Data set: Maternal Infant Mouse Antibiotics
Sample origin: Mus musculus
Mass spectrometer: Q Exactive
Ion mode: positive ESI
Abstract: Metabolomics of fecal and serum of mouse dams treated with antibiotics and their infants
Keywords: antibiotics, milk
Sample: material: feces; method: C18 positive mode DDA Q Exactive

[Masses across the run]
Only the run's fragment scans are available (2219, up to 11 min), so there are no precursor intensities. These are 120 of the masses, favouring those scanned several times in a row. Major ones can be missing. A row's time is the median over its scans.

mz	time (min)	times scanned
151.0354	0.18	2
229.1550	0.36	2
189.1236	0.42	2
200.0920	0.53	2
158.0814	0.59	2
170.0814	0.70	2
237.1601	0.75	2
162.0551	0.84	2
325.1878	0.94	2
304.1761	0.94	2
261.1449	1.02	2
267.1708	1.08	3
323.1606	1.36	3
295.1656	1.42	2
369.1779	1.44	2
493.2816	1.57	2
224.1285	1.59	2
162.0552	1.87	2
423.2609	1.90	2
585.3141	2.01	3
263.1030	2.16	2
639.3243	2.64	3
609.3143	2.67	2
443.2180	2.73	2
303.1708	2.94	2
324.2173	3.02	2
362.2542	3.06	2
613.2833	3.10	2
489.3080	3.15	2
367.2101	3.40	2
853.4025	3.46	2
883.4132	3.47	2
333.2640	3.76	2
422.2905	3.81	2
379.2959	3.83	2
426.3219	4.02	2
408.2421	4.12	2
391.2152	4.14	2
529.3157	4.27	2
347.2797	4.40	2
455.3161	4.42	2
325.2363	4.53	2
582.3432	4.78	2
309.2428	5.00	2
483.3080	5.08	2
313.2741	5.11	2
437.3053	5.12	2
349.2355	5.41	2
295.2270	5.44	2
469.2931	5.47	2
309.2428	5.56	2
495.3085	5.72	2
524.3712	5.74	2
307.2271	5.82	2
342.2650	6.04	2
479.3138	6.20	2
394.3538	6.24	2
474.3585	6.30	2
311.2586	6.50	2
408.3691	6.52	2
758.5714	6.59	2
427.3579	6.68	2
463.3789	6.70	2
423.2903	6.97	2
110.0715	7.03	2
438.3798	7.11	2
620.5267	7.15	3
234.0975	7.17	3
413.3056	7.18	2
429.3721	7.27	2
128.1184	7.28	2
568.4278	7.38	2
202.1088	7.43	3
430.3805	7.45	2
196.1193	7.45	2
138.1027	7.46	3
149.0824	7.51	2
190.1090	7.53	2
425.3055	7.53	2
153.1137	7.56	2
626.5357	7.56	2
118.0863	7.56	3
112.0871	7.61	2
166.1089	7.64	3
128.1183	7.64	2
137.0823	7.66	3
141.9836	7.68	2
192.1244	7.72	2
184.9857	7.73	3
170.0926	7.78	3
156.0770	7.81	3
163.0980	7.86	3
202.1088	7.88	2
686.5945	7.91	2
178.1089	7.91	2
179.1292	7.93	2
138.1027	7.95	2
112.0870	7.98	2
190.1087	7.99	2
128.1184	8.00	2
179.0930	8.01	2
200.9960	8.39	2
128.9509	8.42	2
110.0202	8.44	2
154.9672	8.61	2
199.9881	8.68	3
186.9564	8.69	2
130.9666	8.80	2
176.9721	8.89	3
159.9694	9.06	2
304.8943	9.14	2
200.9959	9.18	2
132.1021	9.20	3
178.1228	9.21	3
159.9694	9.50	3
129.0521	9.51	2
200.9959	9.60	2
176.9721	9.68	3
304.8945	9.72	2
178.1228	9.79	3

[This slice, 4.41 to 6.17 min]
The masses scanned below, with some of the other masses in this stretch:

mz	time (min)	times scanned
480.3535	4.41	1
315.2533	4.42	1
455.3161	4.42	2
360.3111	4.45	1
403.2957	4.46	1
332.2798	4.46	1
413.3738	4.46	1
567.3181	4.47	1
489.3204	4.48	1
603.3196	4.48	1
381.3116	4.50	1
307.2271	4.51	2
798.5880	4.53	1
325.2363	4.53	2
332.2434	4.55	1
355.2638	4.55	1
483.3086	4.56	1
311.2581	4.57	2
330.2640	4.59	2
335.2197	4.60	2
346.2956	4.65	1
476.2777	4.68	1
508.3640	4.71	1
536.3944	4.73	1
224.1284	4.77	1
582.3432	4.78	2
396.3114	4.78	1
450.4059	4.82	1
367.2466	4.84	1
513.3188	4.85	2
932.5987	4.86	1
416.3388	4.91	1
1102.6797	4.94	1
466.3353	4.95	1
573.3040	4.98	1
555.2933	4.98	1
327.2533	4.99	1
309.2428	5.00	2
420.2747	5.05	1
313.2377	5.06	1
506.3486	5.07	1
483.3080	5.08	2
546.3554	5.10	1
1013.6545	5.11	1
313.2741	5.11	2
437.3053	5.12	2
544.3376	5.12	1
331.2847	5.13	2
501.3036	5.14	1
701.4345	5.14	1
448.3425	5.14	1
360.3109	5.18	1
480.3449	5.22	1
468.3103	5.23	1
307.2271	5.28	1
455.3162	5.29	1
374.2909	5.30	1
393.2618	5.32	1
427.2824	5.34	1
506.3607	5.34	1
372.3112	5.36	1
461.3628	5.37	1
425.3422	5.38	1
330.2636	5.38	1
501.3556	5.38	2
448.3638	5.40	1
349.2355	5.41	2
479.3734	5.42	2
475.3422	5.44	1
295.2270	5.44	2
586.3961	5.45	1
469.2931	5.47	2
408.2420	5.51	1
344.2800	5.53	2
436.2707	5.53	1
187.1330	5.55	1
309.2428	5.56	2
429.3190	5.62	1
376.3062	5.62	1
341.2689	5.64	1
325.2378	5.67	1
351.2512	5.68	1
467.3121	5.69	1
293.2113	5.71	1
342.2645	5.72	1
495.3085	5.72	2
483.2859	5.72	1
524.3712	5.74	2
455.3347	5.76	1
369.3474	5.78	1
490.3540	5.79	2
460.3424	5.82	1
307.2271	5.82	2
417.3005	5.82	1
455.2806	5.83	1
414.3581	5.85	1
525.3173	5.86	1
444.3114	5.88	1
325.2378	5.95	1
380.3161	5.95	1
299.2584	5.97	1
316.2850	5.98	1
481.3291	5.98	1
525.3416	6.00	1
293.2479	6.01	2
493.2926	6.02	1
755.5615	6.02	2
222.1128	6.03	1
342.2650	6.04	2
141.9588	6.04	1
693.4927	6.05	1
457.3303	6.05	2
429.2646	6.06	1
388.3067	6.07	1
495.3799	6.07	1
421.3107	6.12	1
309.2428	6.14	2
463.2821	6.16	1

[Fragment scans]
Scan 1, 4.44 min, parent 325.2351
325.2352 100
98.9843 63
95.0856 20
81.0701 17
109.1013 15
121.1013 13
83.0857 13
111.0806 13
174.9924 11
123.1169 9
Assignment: Tentative composition C17H34NaO4+. This scan alone may not settle the call. Confidence 0.74.

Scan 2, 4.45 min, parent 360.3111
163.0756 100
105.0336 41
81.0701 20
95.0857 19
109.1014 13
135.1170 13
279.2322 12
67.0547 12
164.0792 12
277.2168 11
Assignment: Assigned ions: 279.2322 C18H31O2+, 135.1170 C10H15+, 109.1014 C8H13+, 105.0336 C7H5O+, 95.0857 C7H11+, 81.0701 C6H9+. Tentative composition C20H42NO4+. Confidence 0.59.

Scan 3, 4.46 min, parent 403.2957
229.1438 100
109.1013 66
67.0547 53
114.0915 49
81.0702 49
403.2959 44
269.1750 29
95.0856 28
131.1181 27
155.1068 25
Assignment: Tentative composition C24H39N2O3+. This ion alone may not settle the call. Confidence 0.76.

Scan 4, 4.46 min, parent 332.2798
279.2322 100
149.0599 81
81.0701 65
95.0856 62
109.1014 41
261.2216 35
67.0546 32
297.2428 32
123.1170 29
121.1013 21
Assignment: Fragment formulas: 279.2322 C18H31O2+, 95.0856 C7H11+, 81.0701 C6H9+. Likely formula C18H34O4 ([M+NH4]+, ion C18H38NO4+). Confidence 0.96.

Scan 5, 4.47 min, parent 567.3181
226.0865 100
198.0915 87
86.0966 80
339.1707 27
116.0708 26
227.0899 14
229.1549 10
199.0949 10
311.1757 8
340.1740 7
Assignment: Small ions: 116.0708 C5H10NO2+, 86.0966 C5H12N+. Often a marker: 86.0966 (leucine or isoleucine immonium); isomers are possible. Formula candidates: C31H43N4O6+, score 0.22.

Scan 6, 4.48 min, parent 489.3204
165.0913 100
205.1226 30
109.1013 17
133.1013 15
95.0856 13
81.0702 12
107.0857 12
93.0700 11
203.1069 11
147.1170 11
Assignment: Tentative composition C29H45O6+. This scan alone may not settle the call. Confidence 0.81.

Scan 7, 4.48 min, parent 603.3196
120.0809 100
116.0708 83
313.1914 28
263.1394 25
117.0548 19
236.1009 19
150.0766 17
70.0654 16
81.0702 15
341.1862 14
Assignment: Small ions: 150.0766 C5H12NO4+, 120.0809 C8H10N+, 117.0548 C5H9O3+, 116.0708 C5H10NO2+, 70.0654 C4H8N+. Often a marker: 120.0809 (phenylalanine immonium), 70.0654 (proline immonium); isomers are possible.

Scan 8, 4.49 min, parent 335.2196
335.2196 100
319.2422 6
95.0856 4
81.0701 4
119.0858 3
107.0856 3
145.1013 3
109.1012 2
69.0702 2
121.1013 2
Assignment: Tentative composition C18H32NaO4+. Confidence 0.76.

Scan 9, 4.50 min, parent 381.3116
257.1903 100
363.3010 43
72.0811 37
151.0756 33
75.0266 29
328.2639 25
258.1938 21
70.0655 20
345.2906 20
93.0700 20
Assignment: Losses from the precursor: H2O to 363.3010, 2 H2O to 345.2906. Tentative composition C22H41N2O3+. Confidence 0.50.

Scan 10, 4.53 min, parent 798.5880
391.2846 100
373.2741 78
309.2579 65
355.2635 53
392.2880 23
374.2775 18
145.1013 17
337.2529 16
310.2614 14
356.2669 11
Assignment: [2M+NH4]+ of C24H38O4; probably 12-Ketolithocholic acid, CC(CCC(=O)O)C1CCC2C3CCC4CC(O)CCC4(C)C3CC(=O)C12C or a near isomer. Confidence 0.76. Likely class: Steroids and steroid derivatives. This ion alone may not settle the call.

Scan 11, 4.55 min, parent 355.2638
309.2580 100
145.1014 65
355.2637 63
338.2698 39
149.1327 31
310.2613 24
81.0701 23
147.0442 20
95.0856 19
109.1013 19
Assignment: Appears at about the same time as scan 10, and together they fit one molecule, C24H38O4, as [2M+NH4]+ there and [M+H-2H2O]+ here. Losses from the precursor: CH2O2 to 309.2580. Fragments: 309.2580 C23H33+, 149.1327 C11H17+, 145.1014 C11H13+. Tentatively 12-Ketolithocholic acid, CC(CCC(=O)O)C1CCC2C3CCC4CC(O)CCC4(C)C3CC(=O)C12C (C24H38O4, [M+H-2H2O]+). Confidence 0.69. Likely class: Steroids and steroid derivatives.
Possible structures for C24H38O4 [M+H-2H2O]+ (probability):
  12-Ketolithocholic acid, CC(CCC(=O)O)C1CCC2C3CCC4CC(O)CCC4(C)C3CC(=O)C12C, p=0.69
  other, p=0.31

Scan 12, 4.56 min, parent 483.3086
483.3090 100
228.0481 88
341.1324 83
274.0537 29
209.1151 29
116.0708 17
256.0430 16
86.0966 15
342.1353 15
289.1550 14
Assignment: Small ions: 116.0708 C5H10NO2+, 86.0966 C5H12N+. Often a marker: 86.0966 (leucine or isoleucine immonium); isomers are possible.

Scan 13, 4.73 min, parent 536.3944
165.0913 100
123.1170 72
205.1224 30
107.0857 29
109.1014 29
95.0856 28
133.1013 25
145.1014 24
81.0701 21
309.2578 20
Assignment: Assigned ions: 205.1224 C13H17O2+, 165.0913 C10H13O2+, 123.1170 C9H15+, 109.1014 C8H13+, 107.0857 C8H11+, 95.0856 C7H11+. Likely formula C31H50O6 ([M+NH4]+, ion C31H54NO6+). Confidence 0.77.

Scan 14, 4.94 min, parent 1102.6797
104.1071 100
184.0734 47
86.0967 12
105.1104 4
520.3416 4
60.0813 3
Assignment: Small ions: 104.1071 C5H14NO+, 86.0967 C5H12N+. Often a marker: 104.1071 (choline); isomers are possible.

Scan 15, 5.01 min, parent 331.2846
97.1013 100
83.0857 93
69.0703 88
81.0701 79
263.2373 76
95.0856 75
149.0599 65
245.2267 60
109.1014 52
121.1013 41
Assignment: Peaks explained: 97.1013 C7H13+, 83.0857 C6H11+, 69.0703 C5H9+. Composition C19H39O4+; not identified further. Confidence 1.00. Likely class: Fatty Acyls.

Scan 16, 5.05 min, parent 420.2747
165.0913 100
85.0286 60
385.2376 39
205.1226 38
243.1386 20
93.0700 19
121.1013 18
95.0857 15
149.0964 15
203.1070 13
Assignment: Assigned ions: 385.2376 C24H33O4+, 243.1386 C16H19O2+, 205.1226 C13H17O2+, 165.0913 C10H13O2+, 93.0700 C7H9+, 85.0286 C4H5O2+. Likely formula C24H34O5 ([M+NH4]+, ion C24H38NO5+). Confidence 0.99. Likely class: Prenol lipids.

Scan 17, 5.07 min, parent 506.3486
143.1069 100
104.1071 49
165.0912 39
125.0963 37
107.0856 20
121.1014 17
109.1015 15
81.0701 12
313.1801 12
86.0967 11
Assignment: Assigned product ions: 165.0912 C10H13O2+, 143.1069 C8H15O2+, 125.0963 C8H13O+, 107.0856 C8H11+. Composition C29H48NO6+; not identified further. Confidence 0.99. Likely class: Prenol lipids.

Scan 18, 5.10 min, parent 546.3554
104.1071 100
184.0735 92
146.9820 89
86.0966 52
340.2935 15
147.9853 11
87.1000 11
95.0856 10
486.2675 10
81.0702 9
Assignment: Fragment formulas: 184.0735 C5H15NO4P+, 104.1071 C5H14NO+, 95.0856 C7H11+, 86.0966 C5H12N+. Composition C28H53NO7P+; not identified further. Confidence 0.94. Likely class: Glycerophospholipids.

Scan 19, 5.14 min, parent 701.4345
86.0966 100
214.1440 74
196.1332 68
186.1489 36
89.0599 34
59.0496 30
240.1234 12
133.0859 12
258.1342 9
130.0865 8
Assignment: Fragments: 214.1440 C11H20NO3+, 196.1332 C11H18NO2+, 186.1489 C10H20NO2+, 89.0599 C4H9O2+, 86.0966 C5H12N+, 59.0496 C3H7O+. Likely formula C34H57N3O11 ([M+NH4]+, ion C34H61N4O11+). Confidence 0.90. Likely class: Peptidomimetics.
Possible structures for C34H57N3O11 [M+NH4]+ (probability):
  CCC(C(=O)O)C1C(=O)OC(C(C)C)C(=O)N(C)C(C(C)C)C(=O)OC(C(C)C)C(=O)N(C)C(C(C)C)C(=O)OC(C(C)C)C(=O)N1C (in silico), p=0.06
  CC(C)C1OC(=O)C(C(C)C)N(C)C(=O)C(C(C)C)OC(=O)C(C(C)CC(=O)O)N(C)C(=O)C(C(C)C)OC(=O)C(C(C)C)N(C)C1=O (in silico), p=0.04
  CCC(C(=O)O)C1OC(=O)C(C(C)C)N(C)C(=O)C(C(C)C)OC(=O)C(C(C)C)N(C)C(=O)C(C(C)C)OC(=O)C(C(C)C)N(C)C1=O (in silico), p=0.03
  other, p=0.87

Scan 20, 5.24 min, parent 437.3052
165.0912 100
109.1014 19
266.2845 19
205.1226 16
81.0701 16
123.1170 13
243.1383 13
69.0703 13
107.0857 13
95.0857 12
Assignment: Assigned product ions: 165.0912 C10H13O2+, 109.1014 C8H13+. Composition C29H41O3+; not identified further. Confidence 0.99.

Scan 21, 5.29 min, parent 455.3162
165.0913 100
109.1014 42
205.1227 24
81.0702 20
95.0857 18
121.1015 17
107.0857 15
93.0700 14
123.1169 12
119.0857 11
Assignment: Assigned product ions: 205.1227 C13H17O2+, 165.0913 C10H13O2+, 109.1014 C8H13+, 81.0702 C6H9+. [M+H]+ of C29H42O4; a weak lead is 13'-carboxy-alpha-tocotrienol, CC(=CCCC(C)=CCCC1(C)CCc2c(C)c(O)c(C)c(C)c2O1)CCC=C(C)C(=O)O or something close to it. Confidence 0.51. Likely class: Prenol lipids.
Possible structures for C29H42O4 [M+H]+ (probability):
  13'-carboxy-alpha-tocotrienol, CC(=CCCC(C)=CCCC1(C)CCc2c(C)c(O)c(C)c(C)c2O1)CCC=C(C)C(=O)O, p=0.34
  CC(=CCCC1(C)CCc2cc(O)c(C)c(C)c2O1)CCC=C(C)CC(C)C=C(C)C(=O)O, p=0.07
  other, p=0.59

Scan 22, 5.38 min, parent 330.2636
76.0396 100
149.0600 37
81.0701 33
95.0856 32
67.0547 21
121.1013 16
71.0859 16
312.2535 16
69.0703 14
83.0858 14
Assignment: Assigned product ions: 312.2535 C18H34NO3+, 95.0856 C7H11+, 81.0701 C6H9+, 76.0396 C2H6NO2+, 71.0859 C5H11+, 67.0547 C5H7+. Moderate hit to 3-hydroxyhexadecanoyl glycine, CCCCCCCCCCCCCC(O)CC(=O)NCC(=O)O; C18H35NO4 as [M+H]+. The formula is firmer than the structure. Chain isomers are possible.

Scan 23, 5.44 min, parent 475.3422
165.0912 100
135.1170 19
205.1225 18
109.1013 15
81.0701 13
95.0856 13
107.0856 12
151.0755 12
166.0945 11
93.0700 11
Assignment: Composition C29H47O5+; not identified further. Confidence 0.96. Likely class: Prenol lipids.

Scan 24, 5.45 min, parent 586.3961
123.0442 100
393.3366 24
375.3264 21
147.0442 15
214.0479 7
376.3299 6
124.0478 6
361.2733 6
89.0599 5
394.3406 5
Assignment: Fragment formulas: 393.3366 C25H45O3+, 375.3264 C25H43O2+, 123.0442 C7H7O2+. Likely formula C31H52O9 ([M+NH4]+, ion C31H56NO9+). Confidence 0.92.

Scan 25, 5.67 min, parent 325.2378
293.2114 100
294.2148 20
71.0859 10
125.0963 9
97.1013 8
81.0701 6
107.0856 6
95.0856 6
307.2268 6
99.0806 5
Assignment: Losses from the precursor: CH4O to 293.2114. Peaks explained: 293.2114 C18H29O3+, 125.0963 C8H13O+, 97.1013 C7H13+, 71.0859 C5H11+. A weak lead: FA 18:3;O2 methyl ester, C19H32O4, [M+H]+. Confidence 0.66.

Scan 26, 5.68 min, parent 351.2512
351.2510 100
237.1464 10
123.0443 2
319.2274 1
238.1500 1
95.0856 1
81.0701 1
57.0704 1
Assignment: Assigned product ions: 237.1464 C12H22NaO3+, 123.0443 C7H7O2+, 95.0856 C7H11+, 81.0701 C6H9+, 57.0704 C4H9+. Likely formula C19H36O4 ([M+Na]+, ion C19H36NaO4+). Confidence 0.98.

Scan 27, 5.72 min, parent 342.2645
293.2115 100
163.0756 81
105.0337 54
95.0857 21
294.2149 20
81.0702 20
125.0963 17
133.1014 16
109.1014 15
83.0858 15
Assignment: Elutes with scan 25, and together they fit one molecule, C19H32O4, as [M+H]+ there and [M+NH4]+ here. So this ion is probably C19H36NO4+.

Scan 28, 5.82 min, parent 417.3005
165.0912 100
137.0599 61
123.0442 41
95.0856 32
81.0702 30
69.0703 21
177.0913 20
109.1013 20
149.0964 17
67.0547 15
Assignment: Tentative composition C26H41O4+. Confidence 0.76.

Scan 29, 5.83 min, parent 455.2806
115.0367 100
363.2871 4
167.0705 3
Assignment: Not annotated.

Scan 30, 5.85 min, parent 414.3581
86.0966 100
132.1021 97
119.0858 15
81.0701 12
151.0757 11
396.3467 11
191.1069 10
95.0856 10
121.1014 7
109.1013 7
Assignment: Assigned ions: 396.3467 C24H46NO3+, 151.0757 C9H11O2+, 132.1021 C6H14NO2+, 119.0858 C9H11+, 86.0966 C5H12N+, 81.0701 C6H9+. Composition C24H48NO4+; not identified further. Confidence 1.00.

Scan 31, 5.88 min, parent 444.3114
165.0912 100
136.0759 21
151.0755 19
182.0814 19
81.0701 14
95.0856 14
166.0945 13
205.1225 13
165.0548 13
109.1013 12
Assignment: Assigned ions: 182.0814 C9H12NO3+, 165.0912 C10H13O2+, 136.0759 C8H10NO+. [M+H]+ of C27H41NO4. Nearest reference: FA 18:2 amide of tyrosine; the fit is partial. Compound class: N-acyl amide.

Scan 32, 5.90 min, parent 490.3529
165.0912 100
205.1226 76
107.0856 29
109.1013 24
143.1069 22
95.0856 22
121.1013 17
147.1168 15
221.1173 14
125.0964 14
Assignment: Peaks explained: 205.1226 C13H17O2+, 165.0912 C10H13O2+, 107.0856 C8H11+. Composition C29H48NO5+; not identified further. Confidence 1.00. Likely class: Prenol lipids.

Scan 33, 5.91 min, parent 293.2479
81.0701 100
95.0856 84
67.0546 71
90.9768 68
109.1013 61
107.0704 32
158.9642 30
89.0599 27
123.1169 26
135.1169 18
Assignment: Fragment formulas: 95.0856 C7H11+, 81.0701 C6H9+. Composition C19H33O2+; not identified further. Confidence 1.00.

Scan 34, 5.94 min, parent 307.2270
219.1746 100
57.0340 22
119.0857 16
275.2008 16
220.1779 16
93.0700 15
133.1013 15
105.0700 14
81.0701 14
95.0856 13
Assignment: Peaks explained: 275.2008 C18H27O2+, 219.1746 C15H23O+, 133.1013 C10H13+, 119.0857 C9H11+, 93.0700 C7H9+, 57.0340 C3H5O+. Composition C19H31O3+; not identified further. Confidence 1.00.

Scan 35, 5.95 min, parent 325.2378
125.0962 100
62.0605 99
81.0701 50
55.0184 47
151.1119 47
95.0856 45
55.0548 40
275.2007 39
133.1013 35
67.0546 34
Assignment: Composition C19H33O4+; not identified further. Confidence 1.00.

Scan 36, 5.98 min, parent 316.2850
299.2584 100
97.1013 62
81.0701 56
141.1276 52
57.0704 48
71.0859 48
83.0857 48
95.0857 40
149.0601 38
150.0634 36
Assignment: Assigned product ions: 299.2584 C18H35O3+, 141.1276 C9H17O+, 97.1013 C7H13+, 81.0701 C6H9+, 71.0859 C5H11+, 57.0704 C4H9+. Likely formula C18H34O3 ([M+NH4]+, ion C18H38NO3+). Confidence 0.97. Likely class: Fatty Acyls.

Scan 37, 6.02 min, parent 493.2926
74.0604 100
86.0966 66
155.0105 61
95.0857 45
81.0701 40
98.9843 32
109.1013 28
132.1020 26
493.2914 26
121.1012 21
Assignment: Small ions: 109.1013 C8H13+, 95.0857 C7H11+, 86.0966 C5H12N+, 81.0701 C6H9+, 74.0604 C3H8NO+. Often a marker: 86.0966 (leucine or isoleucine immonium); isomers are possible.

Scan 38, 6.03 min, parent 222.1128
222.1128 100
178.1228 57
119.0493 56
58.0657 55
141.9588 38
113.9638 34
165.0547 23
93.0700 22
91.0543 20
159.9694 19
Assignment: Assigned product ions: 178.1228 C11H16NO+, 165.0547 C9H9O3+, 119.0493 C8H7O+, 93.0700 C7H9+, 91.0543 C7H7+, 58.0657 C3H8N+. Composition C12H16NO3+; not identified further. Confidence 1.00.

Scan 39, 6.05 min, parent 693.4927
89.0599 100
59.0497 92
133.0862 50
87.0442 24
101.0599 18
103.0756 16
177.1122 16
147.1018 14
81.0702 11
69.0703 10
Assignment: Small ions: 133.0862 C6H13O3+, 101.0599 C5H9O2+, 89.0599 C4H9O2+, 87.0442 C4H7O2+, 59.0497 C3H7O+. Often a marker: 133.0862 (polyethylene glycol unit), 89.0599 (polyethylene glycol unit); isomers are possible. Formula candidates: C40H69O9+, score 0.23.

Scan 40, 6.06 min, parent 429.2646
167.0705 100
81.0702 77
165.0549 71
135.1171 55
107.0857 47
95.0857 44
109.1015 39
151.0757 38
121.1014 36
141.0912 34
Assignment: Tentative composition C26H37O5+. This spectrum alone may not be enough to confirm it. Confidence 0.54.

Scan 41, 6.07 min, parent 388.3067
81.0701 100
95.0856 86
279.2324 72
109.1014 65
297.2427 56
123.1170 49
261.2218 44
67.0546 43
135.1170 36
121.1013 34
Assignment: Composition C21H42NO5+; not identified further. This ion alone may not settle the call. Confidence 0.90.

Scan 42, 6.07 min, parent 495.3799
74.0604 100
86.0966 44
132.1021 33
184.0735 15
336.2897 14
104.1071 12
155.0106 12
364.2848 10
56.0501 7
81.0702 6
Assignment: Assigned ions: 364.2848 C22H38NO3+, 336.2897 C21H38NO2+, 132.1021 C6H14NO2+, 104.1071 C5H14NO+, 86.0966 C5H12N+, 74.0604 C3H8NO+. Likely formula C28H50N2O5 ([M+H]+, ion C28H51N2O5+). Confidence 0.95. Likely class: Carboxylic acids and derivatives.
Possible structures for C28H50N2O5 [M+H]+ (probability):
  CCCCCC=CCC=CCCCCCCCC(=O)NC(C(=O)NC(C(=O)O)C(C)O)C(C)CC (in silico), p=0.06
  CCCCCC=CCC=CCCCCCCCC(=O)NC(C(=O)NC(C(=O)O)C(C)CC)C(C)O (in silico), p=0.03
  CCCCCC=CCC=CCCCCCCCC(=O)NC(CC(C)C)C(=O)NC(C(=O)O)C(C)O (in silico), p=0.03
  other, p=0.88

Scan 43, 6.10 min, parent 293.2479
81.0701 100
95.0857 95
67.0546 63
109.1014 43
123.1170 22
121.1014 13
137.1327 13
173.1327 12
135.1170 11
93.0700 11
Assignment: Peaks explained: 137.1327 C10H17+, 123.1170 C9H15+, 109.1014 C8H13+, 95.0857 C7H11+, 81.0701 C6H9+, 67.0546 C5H7+. Composition C19H33O2+; not identified further. Confidence 1.00. Likely class: Fatty Acyls.

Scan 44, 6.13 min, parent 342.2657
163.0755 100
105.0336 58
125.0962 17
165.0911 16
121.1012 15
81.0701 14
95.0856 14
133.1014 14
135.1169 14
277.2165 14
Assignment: Assigned product ions: 165.0911 C10H13O2+, 163.0755 C10H11O2+, 125.0962 C8H13O+, 105.0336 C7H5O+, 95.0856 C7H11+, 81.0701 C6H9+. Likely formula C19H32O4 ([M+NH4]+, ion C19H36NO4+). Confidence 0.94.

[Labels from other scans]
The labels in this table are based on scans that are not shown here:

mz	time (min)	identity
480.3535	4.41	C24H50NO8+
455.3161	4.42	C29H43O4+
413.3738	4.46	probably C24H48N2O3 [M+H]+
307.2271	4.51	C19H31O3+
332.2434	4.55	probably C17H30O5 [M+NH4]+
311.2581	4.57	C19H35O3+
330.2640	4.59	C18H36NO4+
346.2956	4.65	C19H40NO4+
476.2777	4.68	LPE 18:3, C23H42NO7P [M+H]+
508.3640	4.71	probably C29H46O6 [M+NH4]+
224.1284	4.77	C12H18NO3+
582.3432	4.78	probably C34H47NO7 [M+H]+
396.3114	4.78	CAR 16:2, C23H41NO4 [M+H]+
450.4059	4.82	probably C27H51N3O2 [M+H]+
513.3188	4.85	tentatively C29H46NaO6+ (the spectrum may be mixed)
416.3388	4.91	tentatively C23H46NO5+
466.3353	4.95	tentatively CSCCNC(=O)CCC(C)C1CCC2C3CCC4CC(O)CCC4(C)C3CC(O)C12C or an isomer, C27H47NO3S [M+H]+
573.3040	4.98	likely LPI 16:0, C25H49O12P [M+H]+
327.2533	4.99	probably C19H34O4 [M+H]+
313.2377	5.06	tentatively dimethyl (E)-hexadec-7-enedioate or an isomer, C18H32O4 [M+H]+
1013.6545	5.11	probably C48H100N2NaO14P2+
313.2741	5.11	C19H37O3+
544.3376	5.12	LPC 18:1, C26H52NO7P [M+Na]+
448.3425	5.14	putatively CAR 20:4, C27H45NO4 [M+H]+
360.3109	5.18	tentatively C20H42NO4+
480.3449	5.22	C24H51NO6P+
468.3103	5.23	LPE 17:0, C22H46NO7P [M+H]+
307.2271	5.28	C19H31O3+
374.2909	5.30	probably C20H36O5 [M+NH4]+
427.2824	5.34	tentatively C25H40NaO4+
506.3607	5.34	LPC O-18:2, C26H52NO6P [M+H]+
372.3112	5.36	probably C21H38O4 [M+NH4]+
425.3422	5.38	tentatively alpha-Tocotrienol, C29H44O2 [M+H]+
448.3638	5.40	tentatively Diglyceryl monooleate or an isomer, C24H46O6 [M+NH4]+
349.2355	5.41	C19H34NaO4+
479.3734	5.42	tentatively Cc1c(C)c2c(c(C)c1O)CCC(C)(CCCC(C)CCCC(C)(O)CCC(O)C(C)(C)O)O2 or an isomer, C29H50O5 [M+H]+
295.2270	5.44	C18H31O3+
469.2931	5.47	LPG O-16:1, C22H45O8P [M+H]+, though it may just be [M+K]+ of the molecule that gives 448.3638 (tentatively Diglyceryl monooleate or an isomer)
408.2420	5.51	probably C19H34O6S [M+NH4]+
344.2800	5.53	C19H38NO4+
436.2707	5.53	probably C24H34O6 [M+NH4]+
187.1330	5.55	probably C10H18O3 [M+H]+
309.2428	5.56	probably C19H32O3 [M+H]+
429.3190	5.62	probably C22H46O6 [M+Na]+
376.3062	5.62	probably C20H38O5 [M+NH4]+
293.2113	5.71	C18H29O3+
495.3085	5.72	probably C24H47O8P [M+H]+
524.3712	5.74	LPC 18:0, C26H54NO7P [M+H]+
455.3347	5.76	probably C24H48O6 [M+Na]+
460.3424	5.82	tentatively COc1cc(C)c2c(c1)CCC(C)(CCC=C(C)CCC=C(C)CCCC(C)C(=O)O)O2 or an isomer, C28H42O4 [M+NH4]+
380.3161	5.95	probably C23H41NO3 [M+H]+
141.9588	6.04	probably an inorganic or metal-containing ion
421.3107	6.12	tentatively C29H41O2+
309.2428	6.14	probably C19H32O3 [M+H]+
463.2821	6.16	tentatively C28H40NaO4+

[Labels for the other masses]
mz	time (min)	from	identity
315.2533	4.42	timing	probably [M+H]+ of the molecule that gives 332.2798 (C18H34O4)
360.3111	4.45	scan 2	tentatively C20H42NO4+
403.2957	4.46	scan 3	tentatively C24H39N2O3+
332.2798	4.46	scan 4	probably C18H34O4 [M+NH4]+
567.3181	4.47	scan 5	unknown
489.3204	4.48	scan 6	tentatively C29H45O6+
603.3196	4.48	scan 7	unknown
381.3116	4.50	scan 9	tentatively C22H41N2O3+
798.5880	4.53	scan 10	likely 12-Ketolithocholic acid or an isomer, C24H38O4 [2M+NH4]+
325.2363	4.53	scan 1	tentatively C17H34NaO4+
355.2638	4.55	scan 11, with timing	probably [M+H-2H2O]+ of the molecule that gives 798.5880 (likely 12-Ketolithocholic acid or an isomer)
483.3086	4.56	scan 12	unknown
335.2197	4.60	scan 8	tentatively C18H32NaO4+
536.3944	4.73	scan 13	probably C31H50O6 [M+NH4]+
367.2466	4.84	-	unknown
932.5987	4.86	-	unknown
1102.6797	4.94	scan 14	unknown
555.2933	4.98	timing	probably [M+H-H2O]+ of the molecule that gives 573.3040 (likely LPI 16:0)
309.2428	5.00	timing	probably [M+H-H2O]+ of the molecule that gives 327.2533 (C19H34O4)
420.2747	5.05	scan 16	probably C24H34O5 [M+NH4]+
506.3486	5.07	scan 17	C29H48NO6+
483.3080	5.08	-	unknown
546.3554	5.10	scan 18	C28H53NO7P+
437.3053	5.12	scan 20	C29H41O3+
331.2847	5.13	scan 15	C19H39O4+
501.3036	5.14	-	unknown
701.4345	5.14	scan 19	probably C34H57N3O11 [M+NH4]+
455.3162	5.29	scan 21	tentatively 13'-carboxy-alpha-tocotrienol or an isomer, C29H42O4 [M+H]+
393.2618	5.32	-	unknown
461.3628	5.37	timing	probably [M+H-H2O]+ of the molecule that gives 479.3734 (C29H50O5)
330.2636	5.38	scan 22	tentatively 3-hydroxyhexadecanoyl glycine or an isomer, C18H35NO4 [M+H]+
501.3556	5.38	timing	probably [M+Na]+ of the molecule that gives 479.3734 (C29H50O5)
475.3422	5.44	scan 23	C29H47O5+
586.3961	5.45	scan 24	probably C31H52O9 [M+NH4]+
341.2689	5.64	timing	probably [M+H-H2O]+ of the molecule that gives 376.3062 (C20H38O5)
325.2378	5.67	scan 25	tentatively FA 18:3;O2 methyl ester, C19H32O4 [M+H]+
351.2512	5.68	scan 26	probably C19H36O4 [M+Na]+
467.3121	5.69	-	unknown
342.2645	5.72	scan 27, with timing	probably [M+NH4]+ of the molecule that gives 325.2378 (tentatively FA 18:3;O2 methyl ester)
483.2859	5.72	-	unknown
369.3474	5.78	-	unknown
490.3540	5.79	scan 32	C29H48NO5+
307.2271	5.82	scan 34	C19H31O3+
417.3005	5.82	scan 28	tentatively C26H41O4+
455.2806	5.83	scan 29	unknown
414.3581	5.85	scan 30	C24H48NO4+
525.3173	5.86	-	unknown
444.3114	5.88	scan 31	tentatively FA 18:2 amide of tyrosine or an isomer, C27H41NO4 [M+H]+
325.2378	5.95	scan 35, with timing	probably [M+H]+ of the molecule that gives 342.2650 (C19H32O4)
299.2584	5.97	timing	probably [M+H]+ of the molecule that gives 316.2850 (C18H34O3)
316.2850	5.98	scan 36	probably C18H34O3 [M+NH4]+
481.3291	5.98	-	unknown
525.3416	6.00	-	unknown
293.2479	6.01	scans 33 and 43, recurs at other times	C19H33O2+ (perhaps background, or a peak's tail)
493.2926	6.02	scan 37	unknown
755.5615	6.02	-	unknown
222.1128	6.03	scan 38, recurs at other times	C12H16NO3+ (perhaps background, or a peak's tail)
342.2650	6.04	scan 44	probably C19H32O4 [M+NH4]+
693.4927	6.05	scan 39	unknown
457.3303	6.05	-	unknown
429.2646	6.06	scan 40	tentatively C26H37O5+
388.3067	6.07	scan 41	probably C21H42NO5+
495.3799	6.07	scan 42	probably C28H50N2O5 [M+H]+

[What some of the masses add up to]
- At 4.46 min, 2 masses probably come from one molecule, C18H34O4: 332.2798 [M+NH4]+ and 315.2533 [M+H]+.
- At 4.53 min, 2 masses probably come from one molecule, likely 12-Ketolithocholic acid or an isomer (C24H38O4): 798.5880 [2M+NH4]+ and 355.2638 [M+H-2H2O]+.
- At 4.98 min, 2 masses probably come from one molecule, likely LPI 16:0 (C25H49O12P): 573.3040 [M+H]+ and 555.2933 [M+H-H2O]+.
- At 4.99 min, 2 masses probably come from one molecule, C19H34O4: 327.2533 [M+H]+ and 309.2428 [M+H-H2O]+.
- At 5.42 min, 3 masses probably come from one molecule, tentatively Cc1c(C)c2c(c(C)c1O)CCC(C)(CCCC(C)CCCC(C)(O)CCC(O)C(C)(C)O)O2 or an isomer (C29H50O5): 479.3734 [M+H]+, 501.3556 [M+Na]+ and 461.3628 [M+H-H2O]+.
- At 5.62 min, 2 masses probably come from one molecule, C20H38O5: 376.3062 [M+NH4]+ and 341.2689 [M+H-H2O]+.
- At 5.67 min, 2 masses probably come from one molecule, tentatively FA 18:3;O2 methyl ester (C19H32O4): 325.2378 [M+H]+ and 342.2645 [M+NH4]+.
- At 5.98 min, 2 masses probably come from one molecule, C18H34O3: 316.2850 [M+NH4]+ and 299.2584 [M+H]+.
- At 6.04 min, 2 masses probably come from one molecule, C19H32O4: 342.2650 [M+NH4]+ and 325.2378 [M+H]+.